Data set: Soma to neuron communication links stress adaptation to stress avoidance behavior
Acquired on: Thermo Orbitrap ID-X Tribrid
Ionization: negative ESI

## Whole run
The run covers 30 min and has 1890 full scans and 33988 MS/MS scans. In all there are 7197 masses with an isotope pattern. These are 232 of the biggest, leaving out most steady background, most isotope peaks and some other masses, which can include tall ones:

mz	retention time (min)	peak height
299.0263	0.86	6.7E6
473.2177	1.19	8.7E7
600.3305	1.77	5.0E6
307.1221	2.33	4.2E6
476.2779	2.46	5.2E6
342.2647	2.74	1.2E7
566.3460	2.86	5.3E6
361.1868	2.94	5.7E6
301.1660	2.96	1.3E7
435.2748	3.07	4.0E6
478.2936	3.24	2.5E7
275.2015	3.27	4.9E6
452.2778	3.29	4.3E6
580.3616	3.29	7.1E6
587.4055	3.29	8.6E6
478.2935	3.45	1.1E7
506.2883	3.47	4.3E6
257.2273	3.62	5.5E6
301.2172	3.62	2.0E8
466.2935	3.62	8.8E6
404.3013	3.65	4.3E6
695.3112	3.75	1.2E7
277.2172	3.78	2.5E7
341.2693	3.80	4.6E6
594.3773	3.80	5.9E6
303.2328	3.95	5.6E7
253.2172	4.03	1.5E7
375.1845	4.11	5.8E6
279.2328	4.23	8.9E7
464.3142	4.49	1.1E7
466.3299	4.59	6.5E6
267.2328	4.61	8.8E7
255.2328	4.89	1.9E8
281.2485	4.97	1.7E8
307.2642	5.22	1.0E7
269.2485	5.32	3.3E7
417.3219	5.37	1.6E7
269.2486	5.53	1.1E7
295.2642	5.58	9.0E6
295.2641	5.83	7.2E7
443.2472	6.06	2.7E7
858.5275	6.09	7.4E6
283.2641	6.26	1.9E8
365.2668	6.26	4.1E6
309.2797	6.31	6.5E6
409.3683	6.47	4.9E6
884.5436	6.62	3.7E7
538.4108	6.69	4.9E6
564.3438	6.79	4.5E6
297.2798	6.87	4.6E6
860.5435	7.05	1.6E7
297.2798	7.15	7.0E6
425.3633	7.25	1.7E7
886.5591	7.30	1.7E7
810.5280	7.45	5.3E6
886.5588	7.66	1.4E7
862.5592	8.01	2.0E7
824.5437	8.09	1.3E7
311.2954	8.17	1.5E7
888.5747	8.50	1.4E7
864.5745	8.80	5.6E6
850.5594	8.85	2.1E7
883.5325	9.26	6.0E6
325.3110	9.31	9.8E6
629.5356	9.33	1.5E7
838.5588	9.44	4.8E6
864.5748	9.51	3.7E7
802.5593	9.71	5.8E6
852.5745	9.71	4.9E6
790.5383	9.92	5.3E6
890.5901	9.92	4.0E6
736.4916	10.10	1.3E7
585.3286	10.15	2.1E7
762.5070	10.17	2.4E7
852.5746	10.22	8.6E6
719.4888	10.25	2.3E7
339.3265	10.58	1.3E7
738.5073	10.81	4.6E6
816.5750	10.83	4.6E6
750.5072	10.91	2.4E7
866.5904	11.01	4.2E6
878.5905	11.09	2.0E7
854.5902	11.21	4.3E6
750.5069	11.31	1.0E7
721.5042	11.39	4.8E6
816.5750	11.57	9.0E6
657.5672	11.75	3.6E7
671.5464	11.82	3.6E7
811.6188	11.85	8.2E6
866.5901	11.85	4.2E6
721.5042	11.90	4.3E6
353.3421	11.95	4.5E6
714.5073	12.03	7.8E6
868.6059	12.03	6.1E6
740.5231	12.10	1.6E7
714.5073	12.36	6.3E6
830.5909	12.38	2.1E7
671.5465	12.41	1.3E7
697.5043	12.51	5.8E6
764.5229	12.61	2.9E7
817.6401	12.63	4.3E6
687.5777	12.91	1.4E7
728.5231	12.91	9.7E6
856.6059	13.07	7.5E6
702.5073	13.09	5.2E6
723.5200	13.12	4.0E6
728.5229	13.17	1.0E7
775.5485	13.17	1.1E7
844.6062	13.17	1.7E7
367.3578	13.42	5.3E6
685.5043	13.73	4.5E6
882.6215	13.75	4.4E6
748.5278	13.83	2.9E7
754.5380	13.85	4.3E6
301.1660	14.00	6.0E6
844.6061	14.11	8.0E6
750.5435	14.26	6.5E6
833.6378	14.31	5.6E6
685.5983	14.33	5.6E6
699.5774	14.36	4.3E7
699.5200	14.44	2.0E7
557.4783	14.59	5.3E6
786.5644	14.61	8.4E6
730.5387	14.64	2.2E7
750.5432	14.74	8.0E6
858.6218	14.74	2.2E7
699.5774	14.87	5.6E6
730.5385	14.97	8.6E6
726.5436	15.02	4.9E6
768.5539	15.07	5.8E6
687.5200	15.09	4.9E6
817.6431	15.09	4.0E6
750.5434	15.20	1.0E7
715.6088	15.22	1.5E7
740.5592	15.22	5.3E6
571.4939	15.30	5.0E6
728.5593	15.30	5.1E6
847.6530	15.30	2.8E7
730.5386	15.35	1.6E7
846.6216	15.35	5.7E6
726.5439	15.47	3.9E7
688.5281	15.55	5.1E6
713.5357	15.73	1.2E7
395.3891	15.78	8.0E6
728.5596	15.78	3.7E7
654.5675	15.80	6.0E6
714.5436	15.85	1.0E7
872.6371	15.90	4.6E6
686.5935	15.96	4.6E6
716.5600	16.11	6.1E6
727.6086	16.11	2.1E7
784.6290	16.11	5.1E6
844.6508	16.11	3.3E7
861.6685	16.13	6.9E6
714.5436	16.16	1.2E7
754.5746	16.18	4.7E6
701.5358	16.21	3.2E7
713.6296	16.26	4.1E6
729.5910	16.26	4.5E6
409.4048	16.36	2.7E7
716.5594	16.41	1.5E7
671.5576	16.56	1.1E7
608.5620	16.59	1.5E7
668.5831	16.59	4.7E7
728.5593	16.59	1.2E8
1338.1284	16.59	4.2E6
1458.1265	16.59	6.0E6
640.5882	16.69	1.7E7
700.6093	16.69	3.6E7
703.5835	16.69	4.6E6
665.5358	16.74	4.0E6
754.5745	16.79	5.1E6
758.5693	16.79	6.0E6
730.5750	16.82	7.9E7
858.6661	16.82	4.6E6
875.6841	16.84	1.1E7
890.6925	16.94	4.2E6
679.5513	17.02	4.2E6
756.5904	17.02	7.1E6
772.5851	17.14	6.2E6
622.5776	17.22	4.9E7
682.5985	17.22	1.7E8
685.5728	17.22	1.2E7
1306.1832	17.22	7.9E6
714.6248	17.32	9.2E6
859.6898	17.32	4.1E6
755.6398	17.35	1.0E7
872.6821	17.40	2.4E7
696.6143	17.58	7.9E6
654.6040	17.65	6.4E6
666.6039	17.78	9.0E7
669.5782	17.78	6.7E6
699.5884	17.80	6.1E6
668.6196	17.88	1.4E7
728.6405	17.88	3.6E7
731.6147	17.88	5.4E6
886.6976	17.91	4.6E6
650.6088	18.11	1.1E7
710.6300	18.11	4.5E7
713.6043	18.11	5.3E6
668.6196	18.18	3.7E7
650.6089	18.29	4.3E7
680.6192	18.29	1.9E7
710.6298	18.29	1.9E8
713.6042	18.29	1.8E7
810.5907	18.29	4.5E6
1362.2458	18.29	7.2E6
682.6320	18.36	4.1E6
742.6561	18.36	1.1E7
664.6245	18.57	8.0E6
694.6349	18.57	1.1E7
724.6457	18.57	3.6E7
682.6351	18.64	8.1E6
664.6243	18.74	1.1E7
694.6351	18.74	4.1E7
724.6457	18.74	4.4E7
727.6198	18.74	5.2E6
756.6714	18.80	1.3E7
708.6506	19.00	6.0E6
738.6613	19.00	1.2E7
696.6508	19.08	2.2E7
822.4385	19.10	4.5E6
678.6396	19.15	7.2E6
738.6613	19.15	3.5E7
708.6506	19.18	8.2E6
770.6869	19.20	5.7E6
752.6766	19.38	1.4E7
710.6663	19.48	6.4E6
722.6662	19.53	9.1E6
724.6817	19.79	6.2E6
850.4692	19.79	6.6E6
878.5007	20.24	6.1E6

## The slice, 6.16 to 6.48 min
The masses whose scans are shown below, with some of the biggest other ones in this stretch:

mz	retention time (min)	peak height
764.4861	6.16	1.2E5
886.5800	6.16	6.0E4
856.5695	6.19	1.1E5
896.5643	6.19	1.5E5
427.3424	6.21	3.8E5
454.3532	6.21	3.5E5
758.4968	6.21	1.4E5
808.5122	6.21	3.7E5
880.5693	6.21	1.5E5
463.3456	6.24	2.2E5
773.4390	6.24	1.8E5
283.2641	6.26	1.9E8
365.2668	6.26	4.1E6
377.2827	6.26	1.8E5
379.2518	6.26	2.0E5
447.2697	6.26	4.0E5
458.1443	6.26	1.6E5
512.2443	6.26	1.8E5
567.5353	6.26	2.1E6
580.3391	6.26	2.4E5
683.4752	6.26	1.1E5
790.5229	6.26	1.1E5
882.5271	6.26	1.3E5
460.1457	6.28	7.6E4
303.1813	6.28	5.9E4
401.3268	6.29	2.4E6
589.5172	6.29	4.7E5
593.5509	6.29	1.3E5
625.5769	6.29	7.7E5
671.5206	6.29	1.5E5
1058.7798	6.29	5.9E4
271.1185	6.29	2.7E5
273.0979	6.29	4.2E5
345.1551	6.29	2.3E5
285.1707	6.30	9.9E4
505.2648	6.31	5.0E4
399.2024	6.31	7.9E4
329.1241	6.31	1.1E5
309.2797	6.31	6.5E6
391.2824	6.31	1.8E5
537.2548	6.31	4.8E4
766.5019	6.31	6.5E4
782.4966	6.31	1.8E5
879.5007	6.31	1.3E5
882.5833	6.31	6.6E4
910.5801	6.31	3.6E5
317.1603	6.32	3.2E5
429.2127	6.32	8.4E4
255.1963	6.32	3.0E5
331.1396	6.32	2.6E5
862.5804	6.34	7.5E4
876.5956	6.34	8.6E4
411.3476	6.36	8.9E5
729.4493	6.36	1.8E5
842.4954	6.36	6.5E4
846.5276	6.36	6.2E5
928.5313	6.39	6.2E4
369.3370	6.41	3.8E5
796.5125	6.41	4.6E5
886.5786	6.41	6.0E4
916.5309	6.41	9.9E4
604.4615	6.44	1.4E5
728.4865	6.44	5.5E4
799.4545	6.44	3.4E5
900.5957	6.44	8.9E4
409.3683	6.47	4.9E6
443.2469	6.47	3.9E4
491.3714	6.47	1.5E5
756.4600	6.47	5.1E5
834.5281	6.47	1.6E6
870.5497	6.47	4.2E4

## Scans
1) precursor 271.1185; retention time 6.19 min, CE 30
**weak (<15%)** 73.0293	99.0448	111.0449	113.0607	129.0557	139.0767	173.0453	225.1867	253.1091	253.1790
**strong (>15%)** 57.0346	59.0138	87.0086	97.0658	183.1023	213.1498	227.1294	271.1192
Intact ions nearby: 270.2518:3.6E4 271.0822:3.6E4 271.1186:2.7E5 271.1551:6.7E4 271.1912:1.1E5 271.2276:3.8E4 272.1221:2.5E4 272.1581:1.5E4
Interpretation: Ion formula C13H19O6-; adduct and structure open.
Peak formulas, by exact mass: 57.0346 = C3H5O-; 59.0138 = C2H3O2-; 73.0293 = C3H5O2-; 87.0086 = C3H3O3-; 97.0658 = C6H9O-; 99.0448 = C5H7O2-; 111.0449 = C6H7O2-; 113.0607 = C6H9O2-; 129.0557 = C6H9O3-; 139.0767 = C8H11O2-; 173.0453 = C7H9O5- (loss of C6H10O); 183.1023 = C10H15O3- (loss of C3H4O3); 227.1294 = C12H19O4- (loss of CO2); 271.1192 = precursor

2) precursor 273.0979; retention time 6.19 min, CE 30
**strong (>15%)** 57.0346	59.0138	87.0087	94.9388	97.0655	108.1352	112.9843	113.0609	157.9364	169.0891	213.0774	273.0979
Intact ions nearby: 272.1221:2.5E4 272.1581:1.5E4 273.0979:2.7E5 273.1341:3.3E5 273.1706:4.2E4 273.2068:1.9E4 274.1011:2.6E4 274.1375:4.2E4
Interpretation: Ion formula C12H17O7-; adduct and structure open.
Peak formulas, by exact mass: 57.0346 = C3H5O-; 59.0138 = C2H3O2-; 87.0087 = C3H3O3-; 97.0655 = C6H9O-; 113.0609 = C6H9O2-; 213.0774 = C10H13O5- (loss of C2H4O2); 273.0979 = precursor

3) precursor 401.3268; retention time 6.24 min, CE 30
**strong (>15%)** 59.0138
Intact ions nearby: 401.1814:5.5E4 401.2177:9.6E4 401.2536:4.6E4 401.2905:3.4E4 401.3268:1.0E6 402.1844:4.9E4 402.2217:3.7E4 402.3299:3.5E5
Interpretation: Ion formula probably C23H45O5-. This scan alone may not settle the call.
Peak formulas, by exact mass: 59.0138 = C2H3O2-

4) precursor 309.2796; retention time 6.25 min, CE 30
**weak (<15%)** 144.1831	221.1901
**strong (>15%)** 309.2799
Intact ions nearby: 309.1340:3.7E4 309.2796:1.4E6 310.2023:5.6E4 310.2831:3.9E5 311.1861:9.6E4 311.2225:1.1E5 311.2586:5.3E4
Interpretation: Ion formula probably C20H37O2-. This scan alone may not settle the call.
Peak formulas, by exact mass: 221.1901 = C15H25O- (loss of C5H12O); 309.2799 = precursor

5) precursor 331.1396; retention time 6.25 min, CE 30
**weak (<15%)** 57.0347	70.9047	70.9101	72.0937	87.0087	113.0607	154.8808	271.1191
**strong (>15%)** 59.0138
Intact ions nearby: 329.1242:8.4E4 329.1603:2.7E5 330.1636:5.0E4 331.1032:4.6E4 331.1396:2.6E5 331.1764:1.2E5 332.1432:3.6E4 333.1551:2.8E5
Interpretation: Ion formula C15H23O8-; adduct and structure open.
Peak formulas, by exact mass: 57.0347 = C3H5O-; 59.0138 = C2H3O2-; 87.0087 = C3H3O3-; 113.0607 = C6H9O2-; 271.1191 = C13H19O6- (loss of C2H4O2)

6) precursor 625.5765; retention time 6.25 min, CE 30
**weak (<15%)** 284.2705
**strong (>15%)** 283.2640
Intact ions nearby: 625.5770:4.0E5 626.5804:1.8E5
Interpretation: Ion formula probably C39H77O5-. This scan alone may not settle the call.
Peak formulas, by exact mass: 283.2640 = C18H35O2-

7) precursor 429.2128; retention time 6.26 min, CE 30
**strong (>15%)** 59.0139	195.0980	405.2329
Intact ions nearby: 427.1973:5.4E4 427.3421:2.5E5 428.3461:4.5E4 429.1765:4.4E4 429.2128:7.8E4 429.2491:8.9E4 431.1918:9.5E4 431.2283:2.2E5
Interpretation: Ion formula C21H33O9-; adduct and structure open. This scan alone may not settle the call. The spectrum may be mixed.
Peak formulas, by exact mass: 59.0139 = C2H3O2-

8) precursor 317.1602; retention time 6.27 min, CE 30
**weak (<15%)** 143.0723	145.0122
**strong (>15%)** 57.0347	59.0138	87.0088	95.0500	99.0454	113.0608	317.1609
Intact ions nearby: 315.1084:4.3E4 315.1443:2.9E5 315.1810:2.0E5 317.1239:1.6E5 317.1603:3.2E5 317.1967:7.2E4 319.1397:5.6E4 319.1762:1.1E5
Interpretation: Ion formula C15H25O7-; adduct and structure open.
Peak formulas, by exact mass: 57.0347 = C3H5O-; 59.0138 = C2H3O2-; 87.0088 = C3H3O3-; 95.0500 = C6H7O-; 99.0454 = C5H7O2-; 113.0608 = C6H9O2-; 143.0723 = C7H11O3-; 317.1609 = precursor

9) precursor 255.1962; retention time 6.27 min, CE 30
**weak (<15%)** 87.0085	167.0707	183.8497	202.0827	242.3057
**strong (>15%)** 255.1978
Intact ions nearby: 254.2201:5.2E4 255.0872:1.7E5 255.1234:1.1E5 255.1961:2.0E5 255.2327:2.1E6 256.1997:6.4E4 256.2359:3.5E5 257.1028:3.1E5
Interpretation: Ion formula probably C15H27O3-. The spectrum may be mixed.

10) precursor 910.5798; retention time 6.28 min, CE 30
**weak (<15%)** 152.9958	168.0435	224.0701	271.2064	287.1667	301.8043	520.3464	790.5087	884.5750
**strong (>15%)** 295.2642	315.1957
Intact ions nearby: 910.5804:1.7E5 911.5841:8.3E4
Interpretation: Ion C49H85NO12P-, likely [M+HCOO]- of C48H84NO10P; structure open. Class: Glycerophospholipids.
Peak formulas, by exact mass: 152.9958 = C3H6O5P-; 168.0435 = C4H11NO4P-; 224.0701 = C7H15NO5P-; 271.2064 = C19H27O-; 295.2642 = C19H35O2-; 315.1957 = C20H27O3-
Candidates for C48H84NO10P [M+HCOO]-, with the chance of each: CCCCCCCCC=CCCCCCCCCCC(=O)OCC(COP(=O)([O-])OCC[N+](C)(C)C)OC(=O)CCCC=CCC1C=CC(=O)C1C=CC(O)CCCCC, p=0.18; CCCCCCCCC=CCCCCCCCCCC(=O)OC(COC(=O)CCCC=CCC1C=CC(=O)C1C=CC(O)CCCCC)COP(=O)([O-])OCC[N+](C)(C)C, p=0.11; not listed, p=0.71

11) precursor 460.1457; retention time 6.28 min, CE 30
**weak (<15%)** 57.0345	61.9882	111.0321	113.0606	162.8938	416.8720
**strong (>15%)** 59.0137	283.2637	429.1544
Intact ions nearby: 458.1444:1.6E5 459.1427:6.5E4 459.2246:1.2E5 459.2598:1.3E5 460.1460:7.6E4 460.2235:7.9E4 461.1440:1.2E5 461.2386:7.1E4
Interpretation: Formula: undetermined. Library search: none. The spectrum may be mixed.

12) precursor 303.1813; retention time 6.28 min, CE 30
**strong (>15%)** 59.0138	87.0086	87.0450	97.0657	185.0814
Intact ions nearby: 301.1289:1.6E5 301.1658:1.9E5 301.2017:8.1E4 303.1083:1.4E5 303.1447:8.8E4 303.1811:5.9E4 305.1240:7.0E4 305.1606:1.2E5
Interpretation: Ion formula C15H27O6-; adduct and structure open. This scan alone may not settle the call. The spectrum may be mixed.
Peak formulas, by exact mass: 59.0138 = C2H3O2-; 87.0086 = C3H3O3-; 87.0450 = C4H7O2-; 97.0657 = C6H9O-; 185.0814 = C9H13O4-

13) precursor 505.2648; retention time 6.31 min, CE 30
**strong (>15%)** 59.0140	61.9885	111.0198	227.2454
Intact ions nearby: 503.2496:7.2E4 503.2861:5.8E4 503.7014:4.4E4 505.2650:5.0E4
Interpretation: Ion formula probably C24H41O11-. Another ion of the same compound would help confirm this. Much of the strong signal is not assigned to this ion.

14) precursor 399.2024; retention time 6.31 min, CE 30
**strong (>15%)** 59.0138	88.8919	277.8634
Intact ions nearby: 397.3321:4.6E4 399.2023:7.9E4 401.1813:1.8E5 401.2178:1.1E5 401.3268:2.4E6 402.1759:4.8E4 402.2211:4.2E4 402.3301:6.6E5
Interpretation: Ion formula probably C20H31O8-. This scan alone may not settle the call.
Peak formulas, by exact mass: 59.0138 = C2H3O2-

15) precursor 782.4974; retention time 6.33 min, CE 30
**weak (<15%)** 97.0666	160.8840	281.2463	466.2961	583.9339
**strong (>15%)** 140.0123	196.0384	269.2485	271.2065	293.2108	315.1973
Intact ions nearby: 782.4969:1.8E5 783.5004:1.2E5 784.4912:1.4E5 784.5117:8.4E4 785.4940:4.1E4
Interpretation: Ion C42H73NO10P-, likely [M-H]- of C42H74NO10P; structure open. Class: Glycerophospholipids.
Peak formulas, by exact mass: 97.0666 = C6H9O-; 140.0123 = C2H7NO4P-; 196.0384 = C5H11NO5P-; 269.2485 = C17H33O2-; 271.2065 = C19H27O-; 315.1973 = C20H27O3-
Candidates for C42H74NO10P [M-H]-, with the chance of each: CCCCCCCCCCCCCCCCC(=O)OCC(COP(=O)(O)OCCN)OC(=O)CCCC=CCC1C=CC(=O)C1C=CC(O)CCCCC (in silico), p=0.10; CCCCCCCCCCCCCCCCC(=O)OC(COC(=O)CCCC=CCC1C=CC(=O)C1C=CC(O)CCCCC)COP(=O)(O)OCCN (in silico), p=0.09; not listed, p=0.81

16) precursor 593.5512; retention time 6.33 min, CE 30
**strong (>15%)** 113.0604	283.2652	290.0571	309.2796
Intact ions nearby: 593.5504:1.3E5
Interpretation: Ion formula C38H73O4-; adduct and structure open. Class: Fatty Acyls.
Peak formulas, by exact mass: 113.0604 = C6H9O2-; 309.2796 = C20H37O2-

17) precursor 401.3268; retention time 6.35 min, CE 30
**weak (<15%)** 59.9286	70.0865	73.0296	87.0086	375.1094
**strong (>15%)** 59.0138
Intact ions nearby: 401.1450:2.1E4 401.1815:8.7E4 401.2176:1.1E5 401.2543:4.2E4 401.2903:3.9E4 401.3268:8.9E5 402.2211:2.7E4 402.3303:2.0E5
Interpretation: Ion formula probably C23H45O5-.
Peak formulas, by exact mass: 59.0138 = C2H3O2-

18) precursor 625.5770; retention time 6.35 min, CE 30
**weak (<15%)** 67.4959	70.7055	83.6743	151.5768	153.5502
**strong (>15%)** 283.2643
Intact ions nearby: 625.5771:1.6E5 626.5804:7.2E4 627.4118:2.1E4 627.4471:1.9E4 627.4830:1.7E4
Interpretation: Ion formula probably C39H77O5-. This scan alone may not settle the call.
Peak formulas, by exact mass: 283.2643 = C18H35O2-

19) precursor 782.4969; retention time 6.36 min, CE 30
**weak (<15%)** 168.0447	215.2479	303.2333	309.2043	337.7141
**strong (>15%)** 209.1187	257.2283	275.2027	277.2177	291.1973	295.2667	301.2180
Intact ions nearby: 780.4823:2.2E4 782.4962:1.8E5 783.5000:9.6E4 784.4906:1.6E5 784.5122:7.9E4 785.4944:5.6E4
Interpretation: Ion C42H73NO10P-, likely [M+HCOO]- of C41H72NO8P; structure open.
Peak formulas, by exact mass: 168.0447 = C11H6NO-; 209.1187 = C12H17O3-; 257.2283 = C19H29-; 277.2177 = C18H29O2-; 291.1973 = C18H27O3-; 301.2180 = C20H29O2-; 303.2333 = C20H31O2-

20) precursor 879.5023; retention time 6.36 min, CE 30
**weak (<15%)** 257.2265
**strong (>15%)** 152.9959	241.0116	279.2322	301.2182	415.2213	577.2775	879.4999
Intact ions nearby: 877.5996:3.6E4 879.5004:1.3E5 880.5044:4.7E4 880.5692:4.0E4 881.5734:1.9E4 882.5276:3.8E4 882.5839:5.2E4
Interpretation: PI 18:2_20:5, C47H77O13P, [M-H]-; phosphatidylinositol by its class-specific fragments.
Peak formulas, by exact mass: 152.9959 = C3H6O5P-; 241.0116 = C6H10O8P-; 257.2265 = C19H29-; 279.2322 = C18H31O2-; 301.2182 = C20H29O2-; 577.2775 = C27H46O11P-; 879.4999 = precursor

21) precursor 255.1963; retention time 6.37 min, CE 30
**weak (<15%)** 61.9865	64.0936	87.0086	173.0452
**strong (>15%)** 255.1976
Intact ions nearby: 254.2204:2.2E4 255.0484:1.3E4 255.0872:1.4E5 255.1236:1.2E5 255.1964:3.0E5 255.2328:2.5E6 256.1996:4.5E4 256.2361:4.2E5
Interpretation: Ion formula probably C15H27O3-. The spectrum may be mixed.

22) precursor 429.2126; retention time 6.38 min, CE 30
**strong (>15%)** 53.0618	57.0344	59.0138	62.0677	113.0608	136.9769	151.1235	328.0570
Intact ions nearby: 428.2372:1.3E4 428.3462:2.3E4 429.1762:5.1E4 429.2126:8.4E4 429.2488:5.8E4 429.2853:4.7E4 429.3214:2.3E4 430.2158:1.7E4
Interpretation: Ion formula C21H33O9-; adduct and structure open. This scan alone may not settle the call. The spectrum may be mixed.
Peak formulas, by exact mass: 57.0344 = C3H5O-; 59.0138 = C2H3O2-; 113.0608 = C6H9O2-

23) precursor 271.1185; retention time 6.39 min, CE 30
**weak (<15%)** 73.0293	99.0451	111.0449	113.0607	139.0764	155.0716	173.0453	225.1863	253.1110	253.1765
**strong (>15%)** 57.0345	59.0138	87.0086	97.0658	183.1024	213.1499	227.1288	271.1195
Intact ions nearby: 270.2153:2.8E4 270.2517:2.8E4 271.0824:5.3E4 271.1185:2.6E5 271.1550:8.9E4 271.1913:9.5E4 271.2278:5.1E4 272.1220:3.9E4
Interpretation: Ion formula C13H19O6-; adduct and structure open.
Peak formulas, by exact mass: 57.0345 = C3H5O-; 59.0138 = C2H3O2-; 73.0293 = C3H5O2-; 87.0086 = C3H3O3-; 97.0658 = C6H9O-; 99.0451 = C5H7O2-; 111.0449 = C6H7O2-; 113.0607 = C6H9O2-; 139.0764 = C8H11O2-; 155.0716 = C8H11O3-; 173.0453 = C7H9O5- (loss of C6H10O); 183.1024 = C10H15O3- (loss of C3H4O3); 227.1288 = C12H19O4- (loss of CO2); 271.1195 = precursor

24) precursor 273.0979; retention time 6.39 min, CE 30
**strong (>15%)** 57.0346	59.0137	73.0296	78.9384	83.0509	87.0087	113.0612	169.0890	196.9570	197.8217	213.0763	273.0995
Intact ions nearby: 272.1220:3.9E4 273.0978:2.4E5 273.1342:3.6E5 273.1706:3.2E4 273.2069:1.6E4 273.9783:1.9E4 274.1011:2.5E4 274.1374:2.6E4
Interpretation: Ion formula C12H17O7-; adduct and structure open.
Peak formulas, by exact mass: 57.0346 = C3H5O-; 59.0137 = C2H3O2-; 73.0296 = C3H5O2-; 83.0509 = C5H7O-; 87.0087 = C3H3O3-; 113.0612 = C6H9O2-; 213.0763 = C10H13O5- (loss of C2H4O2); 273.0995 = precursor

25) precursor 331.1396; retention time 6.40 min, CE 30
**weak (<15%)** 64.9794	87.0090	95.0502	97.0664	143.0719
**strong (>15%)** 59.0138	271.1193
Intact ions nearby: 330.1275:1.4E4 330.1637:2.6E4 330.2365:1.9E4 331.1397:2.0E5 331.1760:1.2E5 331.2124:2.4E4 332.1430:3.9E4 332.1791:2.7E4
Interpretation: Ion formula C15H23O8-; adduct and structure open.
Peak formulas, by exact mass: 59.0138 = C2H3O2-; 87.0090 = C3H3O3-; 95.0502 = C6H7O-; 97.0664 = C6H9O-; 143.0719 = C7H11O3-; 271.1193 = C13H19O6- (loss of C2H4O2)

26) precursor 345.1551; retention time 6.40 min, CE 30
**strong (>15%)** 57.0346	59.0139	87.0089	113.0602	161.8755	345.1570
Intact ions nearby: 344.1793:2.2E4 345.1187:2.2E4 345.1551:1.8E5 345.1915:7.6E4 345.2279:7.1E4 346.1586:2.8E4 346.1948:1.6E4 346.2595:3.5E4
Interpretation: Ion formula C16H25O8-; adduct and structure open.
Peak formulas, by exact mass: 57.0346 = C3H5O-; 59.0139 = C2H3O2-; 87.0089 = C3H3O3-; 113.0602 = C6H9O2-; 345.1570 = precursor

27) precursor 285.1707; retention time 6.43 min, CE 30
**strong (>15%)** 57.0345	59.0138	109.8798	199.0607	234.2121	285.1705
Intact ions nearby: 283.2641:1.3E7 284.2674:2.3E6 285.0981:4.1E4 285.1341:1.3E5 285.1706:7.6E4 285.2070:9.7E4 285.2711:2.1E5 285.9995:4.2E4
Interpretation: Ion formula probably C15H25O5-. The spectrum may be mixed.
Peak formulas, by exact mass: 57.0345 = C3H5O-; 59.0138 = C2H3O2-; 199.0607 = C9H11O5- (loss of C6H14); 285.1705 = precursor

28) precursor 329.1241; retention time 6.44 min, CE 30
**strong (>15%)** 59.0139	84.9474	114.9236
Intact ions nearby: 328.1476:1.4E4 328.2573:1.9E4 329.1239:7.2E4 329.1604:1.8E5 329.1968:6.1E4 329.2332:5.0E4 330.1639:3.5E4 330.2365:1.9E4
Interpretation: Ion formula probably C15H21O8-. This scan alone may not settle the call. The spectrum may be mixed.
Peak formulas, by exact mass: 59.0139 = C2H3O2-

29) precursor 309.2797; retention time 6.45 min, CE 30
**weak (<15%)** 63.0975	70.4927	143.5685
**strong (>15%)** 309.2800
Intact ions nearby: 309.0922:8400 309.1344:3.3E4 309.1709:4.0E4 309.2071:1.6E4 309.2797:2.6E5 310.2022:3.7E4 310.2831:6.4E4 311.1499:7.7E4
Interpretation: Ion formula probably C20H37O2-. This scan alone may not settle the call.

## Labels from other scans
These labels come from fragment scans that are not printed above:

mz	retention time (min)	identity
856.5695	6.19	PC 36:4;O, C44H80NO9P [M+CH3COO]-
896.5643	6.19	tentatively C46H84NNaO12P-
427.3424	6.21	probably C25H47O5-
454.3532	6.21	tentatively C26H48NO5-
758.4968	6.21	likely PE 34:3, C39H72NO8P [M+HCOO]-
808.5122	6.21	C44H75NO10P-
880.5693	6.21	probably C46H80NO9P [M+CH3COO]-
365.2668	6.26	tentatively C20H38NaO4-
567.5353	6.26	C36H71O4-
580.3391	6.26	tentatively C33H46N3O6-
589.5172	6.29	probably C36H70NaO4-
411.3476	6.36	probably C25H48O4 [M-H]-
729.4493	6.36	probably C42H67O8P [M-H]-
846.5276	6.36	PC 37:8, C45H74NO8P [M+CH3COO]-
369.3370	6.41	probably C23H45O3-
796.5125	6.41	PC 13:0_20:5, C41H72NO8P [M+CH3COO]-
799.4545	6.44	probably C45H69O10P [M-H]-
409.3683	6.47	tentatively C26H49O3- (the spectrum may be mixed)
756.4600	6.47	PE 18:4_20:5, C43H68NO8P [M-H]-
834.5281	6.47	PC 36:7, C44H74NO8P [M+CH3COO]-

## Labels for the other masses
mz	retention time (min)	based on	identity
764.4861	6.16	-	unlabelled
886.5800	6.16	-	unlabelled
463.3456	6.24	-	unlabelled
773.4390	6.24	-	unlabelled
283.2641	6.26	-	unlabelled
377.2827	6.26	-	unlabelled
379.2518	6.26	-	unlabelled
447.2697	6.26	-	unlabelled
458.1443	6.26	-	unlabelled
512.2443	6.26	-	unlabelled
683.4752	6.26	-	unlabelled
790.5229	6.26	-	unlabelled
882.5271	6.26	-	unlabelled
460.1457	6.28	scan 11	unlabelled
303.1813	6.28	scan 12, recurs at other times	probably C15H27O6- (the spectrum may be mixed) (perhaps background, or a peak's tail)
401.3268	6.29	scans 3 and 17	tentatively C23H45O5-
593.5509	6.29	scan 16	C38H73O4-
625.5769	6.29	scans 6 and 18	tentatively C39H77O5-
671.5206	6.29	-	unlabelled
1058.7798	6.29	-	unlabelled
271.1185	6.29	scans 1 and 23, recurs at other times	C13H19O6- (perhaps background, or a peak's tail)
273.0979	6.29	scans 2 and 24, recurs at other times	C12H17O7- (perhaps background, or a peak's tail)
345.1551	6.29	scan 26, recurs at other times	C16H25O8- (perhaps background, or a peak's tail)
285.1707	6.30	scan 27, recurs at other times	tentatively C15H25O5- (the spectrum may be mixed) (perhaps background, or a peak's tail)
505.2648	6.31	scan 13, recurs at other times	tentatively C24H41O11- (the spectrum may be mixed) (perhaps background, or a peak's tail)
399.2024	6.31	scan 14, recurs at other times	tentatively C20H31O8- (perhaps background, or a peak's tail)
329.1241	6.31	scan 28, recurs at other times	tentatively C15H21O8- (the spectrum may be mixed) (perhaps background, or a peak's tail)
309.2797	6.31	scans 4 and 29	tentatively C20H37O2-
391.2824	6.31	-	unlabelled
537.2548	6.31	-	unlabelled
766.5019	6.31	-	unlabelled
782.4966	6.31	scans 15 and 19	probably C42H74NO10P [M-H]-
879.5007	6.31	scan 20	PI 18:2_20:5, C47H77O13P [M-H]-
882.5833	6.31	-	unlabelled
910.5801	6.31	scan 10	probably C48H84NO10P [M+HCOO]-
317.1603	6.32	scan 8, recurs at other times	C15H25O7- (perhaps background, or a peak's tail)
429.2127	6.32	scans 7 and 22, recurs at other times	probably C21H33O9- (the spectrum may be mixed) (perhaps background, or a peak's tail)
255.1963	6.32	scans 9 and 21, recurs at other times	tentatively C15H27O3- (the spectrum may be mixed) (perhaps background, or a peak's tail)
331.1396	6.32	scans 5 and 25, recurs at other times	C15H23O8- (perhaps background, or a peak's tail)
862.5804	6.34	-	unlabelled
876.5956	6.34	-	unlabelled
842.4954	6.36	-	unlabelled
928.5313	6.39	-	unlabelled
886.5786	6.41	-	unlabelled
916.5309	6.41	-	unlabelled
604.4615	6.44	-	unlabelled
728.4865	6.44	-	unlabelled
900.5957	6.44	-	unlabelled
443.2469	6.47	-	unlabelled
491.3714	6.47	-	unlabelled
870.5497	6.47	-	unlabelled